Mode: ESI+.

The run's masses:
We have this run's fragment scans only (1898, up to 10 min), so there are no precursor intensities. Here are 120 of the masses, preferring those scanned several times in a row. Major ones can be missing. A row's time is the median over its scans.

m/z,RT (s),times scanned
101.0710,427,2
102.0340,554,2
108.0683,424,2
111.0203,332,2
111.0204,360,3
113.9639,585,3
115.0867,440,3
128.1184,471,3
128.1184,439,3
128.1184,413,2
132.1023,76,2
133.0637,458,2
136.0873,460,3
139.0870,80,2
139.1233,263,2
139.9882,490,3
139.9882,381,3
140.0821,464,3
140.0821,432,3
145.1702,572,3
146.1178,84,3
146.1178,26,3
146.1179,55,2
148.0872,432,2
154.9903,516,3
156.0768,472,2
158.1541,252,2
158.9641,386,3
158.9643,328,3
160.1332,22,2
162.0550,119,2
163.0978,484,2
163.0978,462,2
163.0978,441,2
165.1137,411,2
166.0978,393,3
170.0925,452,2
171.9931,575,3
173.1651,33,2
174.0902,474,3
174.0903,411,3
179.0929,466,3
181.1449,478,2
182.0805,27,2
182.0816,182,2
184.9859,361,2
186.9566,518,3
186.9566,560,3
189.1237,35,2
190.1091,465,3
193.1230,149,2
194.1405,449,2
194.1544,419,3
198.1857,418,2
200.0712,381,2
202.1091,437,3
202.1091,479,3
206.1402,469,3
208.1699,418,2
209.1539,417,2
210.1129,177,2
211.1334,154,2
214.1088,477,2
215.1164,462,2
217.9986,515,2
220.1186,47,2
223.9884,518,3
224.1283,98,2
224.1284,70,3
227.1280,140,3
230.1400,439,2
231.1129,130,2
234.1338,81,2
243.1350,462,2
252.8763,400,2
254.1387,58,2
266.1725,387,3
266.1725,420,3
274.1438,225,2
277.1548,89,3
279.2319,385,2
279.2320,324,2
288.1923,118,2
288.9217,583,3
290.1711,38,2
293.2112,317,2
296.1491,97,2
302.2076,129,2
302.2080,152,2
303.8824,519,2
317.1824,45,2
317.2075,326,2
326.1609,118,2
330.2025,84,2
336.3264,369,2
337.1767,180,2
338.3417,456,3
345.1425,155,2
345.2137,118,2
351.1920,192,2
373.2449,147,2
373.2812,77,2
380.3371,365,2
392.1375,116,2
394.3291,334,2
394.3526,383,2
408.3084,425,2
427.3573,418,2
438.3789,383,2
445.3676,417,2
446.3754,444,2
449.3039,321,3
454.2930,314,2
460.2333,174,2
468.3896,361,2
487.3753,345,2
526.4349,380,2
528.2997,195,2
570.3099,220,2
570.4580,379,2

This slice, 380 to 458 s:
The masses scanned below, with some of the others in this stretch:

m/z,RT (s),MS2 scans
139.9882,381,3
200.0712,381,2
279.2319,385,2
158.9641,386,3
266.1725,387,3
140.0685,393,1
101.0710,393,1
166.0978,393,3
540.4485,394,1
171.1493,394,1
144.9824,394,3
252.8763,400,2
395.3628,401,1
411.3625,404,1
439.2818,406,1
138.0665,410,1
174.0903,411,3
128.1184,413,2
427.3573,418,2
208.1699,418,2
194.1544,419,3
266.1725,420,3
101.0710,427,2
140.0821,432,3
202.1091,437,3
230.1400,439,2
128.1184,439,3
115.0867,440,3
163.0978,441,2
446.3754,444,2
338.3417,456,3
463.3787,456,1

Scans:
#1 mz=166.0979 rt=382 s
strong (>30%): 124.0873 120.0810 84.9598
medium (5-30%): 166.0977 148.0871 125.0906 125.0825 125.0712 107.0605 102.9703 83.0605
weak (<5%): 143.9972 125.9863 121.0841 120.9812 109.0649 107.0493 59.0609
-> Likely formula C8H11N3O ([M+H]+, ion C8H12N3O+).

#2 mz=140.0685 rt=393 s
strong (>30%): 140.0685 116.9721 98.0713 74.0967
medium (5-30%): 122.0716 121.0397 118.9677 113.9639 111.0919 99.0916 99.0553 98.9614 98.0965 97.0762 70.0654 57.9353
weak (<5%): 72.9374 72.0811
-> Fragments with one fitting formula: 99.0553 C4H7N2O+, 98.0713 C4H8N3+, 72.0811 C4H10N+, 70.0654 C4H8N+.

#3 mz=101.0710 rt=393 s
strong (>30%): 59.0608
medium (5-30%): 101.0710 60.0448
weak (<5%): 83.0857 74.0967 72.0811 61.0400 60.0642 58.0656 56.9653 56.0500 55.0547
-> Likely formula C4H8N2O ([M+H]+, ion C4H9N2O+). Confidence 0.79.
Peak formulas, by exact mass:
m/z 59.0608 C2H7N2+ (C2H2O lost)
m/z 60.0448 C2H6NO+ (C2H3N lost)
m/z 101.0710 C4H9N2O+ (precursor)
Possible structures for C4H8N2O [M+H]+ (probability):
N-(1-aminoethenyl)acetamide, C=C(N)NC(C)=O, p=19%
N-(methyliminomethyl)acetamide, CN=CNC(C)=O, p=7%
other, p=74%

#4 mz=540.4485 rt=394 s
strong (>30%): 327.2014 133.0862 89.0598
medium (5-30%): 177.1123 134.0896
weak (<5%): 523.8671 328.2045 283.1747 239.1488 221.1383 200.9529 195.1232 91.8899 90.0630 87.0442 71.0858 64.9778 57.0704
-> Tentatively CCCCCCCCCCCCCCOCCOCCOCCOCCOCCOCCOCCO or a related isomer (C28H58O8, [M+NH4]+). Confidence 0.59. Class: Organooxygen compounds.
Peak formulas, by exact mass:
m/z 283.1747 C12H27O7+
m/z 327.2014 C14H31O8+

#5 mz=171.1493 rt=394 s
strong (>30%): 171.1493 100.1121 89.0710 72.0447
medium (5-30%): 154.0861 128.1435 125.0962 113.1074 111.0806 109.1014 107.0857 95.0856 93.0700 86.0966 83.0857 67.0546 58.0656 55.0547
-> Likely formula C9H18N2O ([M+H]+, ion C9H19N2O+). Confidence 0.87.
Peak formulas, by exact mass:
m/z 55.0547 C4H7+ (C5H12N2O lost)
m/z 58.0656 C3H8N+ (C6H11NO lost)
m/z 67.0546 C5H7+ (C4H12N2O lost)
m/z 72.0447 C3H6NO+ (C6H13N lost)
m/z 83.0857 C6H11+ (C3H8N2O lost)
m/z 86.0966 C5H12N+ (C4H7NO lost)
m/z 89.0710 C3H9N2O+ (C6H10 lost)
m/z 93.0700 C7H9+
m/z 95.0856 C7H11+ (C2H8N2O lost)
m/z 100.1121 C6H14N+ (C3H5NO lost)
m/z 107.0857 C8H11+
m/z 109.1014 C8H13+ (CH6N2O lost)
m/z 111.0806 C7H11O+ (C2H8N2 lost)
m/z 113.1074 C6H13N2+ (C3H6O lost)
m/z 125.0962 C8H13O+ (CH6N2 lost)
m/z 128.1435 C8H18N+ (HNCO lost)
m/z 171.1493 C9H19N2O+ (precursor)
Possible structures for C9H18N2O [M+H]+ (probability):
3-amino-N-cyclohexylpropanamide, NCCC(=O)NC1CCCCC1, p=4%
1-Cyclohexyl-3-ethylurea, CCNC(=O)NC1CCCCC1, p=4%
2-amino-N-cyclohexylpropanamide, CC(N)C(=O)NC1CCCCC1, p=3%
other, p=89%

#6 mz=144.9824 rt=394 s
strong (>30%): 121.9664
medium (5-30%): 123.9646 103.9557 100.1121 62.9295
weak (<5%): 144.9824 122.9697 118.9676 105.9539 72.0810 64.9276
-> Reads as inorganic or metal-containing ion. Confidence 0.80.

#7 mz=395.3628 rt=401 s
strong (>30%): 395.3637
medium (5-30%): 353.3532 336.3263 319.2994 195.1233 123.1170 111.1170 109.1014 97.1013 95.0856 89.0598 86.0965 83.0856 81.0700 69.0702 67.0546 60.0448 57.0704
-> Composition C24H47N2O2+; not identified further. Confidence 0.93.
Peak formulas, by exact mass:
m/z 57.0704 C4H9+
m/z 60.0448 C2H6NO+
m/z 67.0546 C5H7+
m/z 69.0702 C5H9+
m/z 81.0700 C6H9+
m/z 83.0856 C6H11+
m/z 86.0965 C5H12N+
m/z 95.0856 C7H11+
m/z 97.1013 C7H13+
m/z 109.1014 C8H13+
m/z 111.1170 C8H15+
m/z 123.1170 C9H15+
m/z 319.2994 C22H39O+ (C2H8N2O lost)
m/z 336.3263 C22H42NO+ (C2H5NO lost)
m/z 353.3532 C22H45N2O+ (C2H2O lost)
m/z 395.3637 C24H47N2O2+ (precursor)

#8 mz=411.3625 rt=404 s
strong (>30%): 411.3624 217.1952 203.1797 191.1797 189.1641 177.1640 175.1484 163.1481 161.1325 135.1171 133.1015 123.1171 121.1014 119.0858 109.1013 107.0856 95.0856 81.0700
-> Composition C29H47O+; not identified further. Confidence 1.00. Class: Prenol lipids.
Peak formulas, by exact mass:
m/z 81.0700 C6H9+
m/z 95.0856 C7H11+
m/z 107.0856 C8H11+
m/z 109.1013 C8H13+
m/z 119.0858 C9H11+
m/z 121.1014 C9H13+
m/z 123.1171 C9H15+
m/z 133.1015 C10H13+
m/z 135.1171 C10H15+
m/z 161.1325 C12H17+
m/z 163.1481 C12H19+
m/z 175.1484 C13H19+
m/z 177.1640 C13H21+
m/z 189.1641 C14H21+
m/z 191.1797 C14H23+
m/z 203.1797 C15H23+
m/z 217.1952 C16H25+ (C13H22O lost)
m/z 411.3624 C29H47O+ (precursor)

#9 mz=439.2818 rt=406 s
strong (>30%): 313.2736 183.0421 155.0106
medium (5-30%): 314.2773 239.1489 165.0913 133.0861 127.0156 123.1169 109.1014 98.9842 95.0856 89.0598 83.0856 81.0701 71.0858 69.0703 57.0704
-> Likely formula C21H43O7P ([M+H]+, ion C21H44O7P+). Confidence 0.94. Class: Glycerophospholipids.
Peak formulas, by exact mass:
m/z 57.0704 C4H9+
m/z 69.0703 C5H9+
m/z 71.0858 C5H11+
m/z 81.0701 C6H9+
m/z 83.0856 C6H11+
m/z 89.0598 C4H9O2+
m/z 95.0856 C7H11+
m/z 98.9842 H4O4P+
m/z 109.1014 C8H13+
m/z 123.1169 C9H15+
m/z 127.0156 C2H8O4P+
m/z 133.0861 C6H13O3+
m/z 155.0106 C3H8O5P+
m/z 165.0913 C10H13O2+
m/z 183.0421 C5H12O5P+
m/z 313.2736 C19H37O3+ (C2H7O4P lost)
Possible structures for C21H43O7P [M+H]+ (probability):
CCCCCCCCCCCCCCCC(=O)OCC(O)COP(=O)(O)OCC, p=48%
CCCCCCCCCCCCCCCC(=O)OCC(O)COP(=O)(OC)OC, p=10%
other, p=42%

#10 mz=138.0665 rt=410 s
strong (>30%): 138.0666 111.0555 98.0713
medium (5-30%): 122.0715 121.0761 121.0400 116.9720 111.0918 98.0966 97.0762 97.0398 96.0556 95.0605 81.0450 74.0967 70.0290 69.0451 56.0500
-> Composition C6H8N3O+; not identified further. Confidence 0.93.
Peak formulas, by exact mass:
m/z 56.0500 C3H6N+ (C3H2N2O lost)
m/z 69.0451 C3H5N2+ (C3H3NO lost)
m/z 70.0290 C3H4NO+ (C3H4N2 lost)
m/z 81.0450 C4H5N2+ (C2H3NO lost)
m/z 95.0605 C5H7N2+ (HNCO lost)
m/z 96.0556 C4H6N3+ (C2H2O lost)
m/z 97.0398 C4H5N2O+ (C2H3N lost)
m/z 111.0555 C5H7N2O+ (HCN lost)
m/z 121.0400 C6H5N2O+ (NH3 lost)
m/z 138.0666 C6H8N3O+ (precursor)

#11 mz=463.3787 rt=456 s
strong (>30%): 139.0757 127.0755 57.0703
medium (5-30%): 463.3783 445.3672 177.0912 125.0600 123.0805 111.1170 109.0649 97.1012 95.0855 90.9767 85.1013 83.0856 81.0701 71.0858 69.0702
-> Composition C29H51O4+; not identified further. Confidence 0.98.
Peak formulas, by exact mass:
m/z 57.0703 C4H9+
m/z 69.0702 C5H9+
m/z 71.0858 C5H11+
m/z 81.0701 C6H9+
m/z 83.0856 C6H11+
m/z 85.1013 C6H13+
m/z 95.0855 C7H11+
m/z 97.1012 C7H13+
m/z 109.0649 C7H9O+
m/z 111.1170 C8H15+
m/z 123.0805 C8H11O+
m/z 125.0600 C7H9O2+
m/z 127.0755 C7H11O2+
m/z 139.0757 C8H11O2+
m/z 177.0912 C11H13O2+
m/z 445.3672 C29H49O3+ (H2O lost)
m/z 463.3783 C29H51O4+ (precursor)

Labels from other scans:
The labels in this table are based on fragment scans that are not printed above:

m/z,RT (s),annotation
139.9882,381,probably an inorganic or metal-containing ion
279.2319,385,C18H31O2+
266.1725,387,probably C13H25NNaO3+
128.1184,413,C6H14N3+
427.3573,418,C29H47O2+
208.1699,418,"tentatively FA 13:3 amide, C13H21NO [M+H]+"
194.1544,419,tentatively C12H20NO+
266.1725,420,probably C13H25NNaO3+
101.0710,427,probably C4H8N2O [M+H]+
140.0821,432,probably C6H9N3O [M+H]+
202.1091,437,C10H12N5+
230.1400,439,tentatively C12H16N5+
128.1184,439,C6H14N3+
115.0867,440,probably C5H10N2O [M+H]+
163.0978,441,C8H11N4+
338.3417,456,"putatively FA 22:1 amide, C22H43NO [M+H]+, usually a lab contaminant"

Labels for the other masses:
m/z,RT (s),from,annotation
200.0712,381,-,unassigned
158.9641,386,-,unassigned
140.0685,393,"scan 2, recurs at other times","unassigned (perhaps background, or a peak's tail)"
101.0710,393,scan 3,probably C4H8N2O [M+H]+
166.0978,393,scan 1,probably C8H11N3O [M+H]+
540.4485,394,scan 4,"tentatively CCCCCCCCCCCCCCOCCOCCOCCOCCOCCOCCOCCO or an isomer, C28H58O8 [M+NH4]+, usually a lab contaminant"
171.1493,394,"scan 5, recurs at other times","probably C9H18N2O [M+H]+ (perhaps background, or a peak's tail)"
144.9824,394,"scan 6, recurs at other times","probably an inorganic or metal-containing ion (perhaps background, or a peak's tail)"
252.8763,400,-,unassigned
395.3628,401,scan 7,C24H47N2O2+
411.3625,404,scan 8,C29H47O+
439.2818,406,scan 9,probably C21H43O7P [M+H]+
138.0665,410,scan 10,C6H8N3O+
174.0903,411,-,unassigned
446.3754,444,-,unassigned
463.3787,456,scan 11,C29H51O4+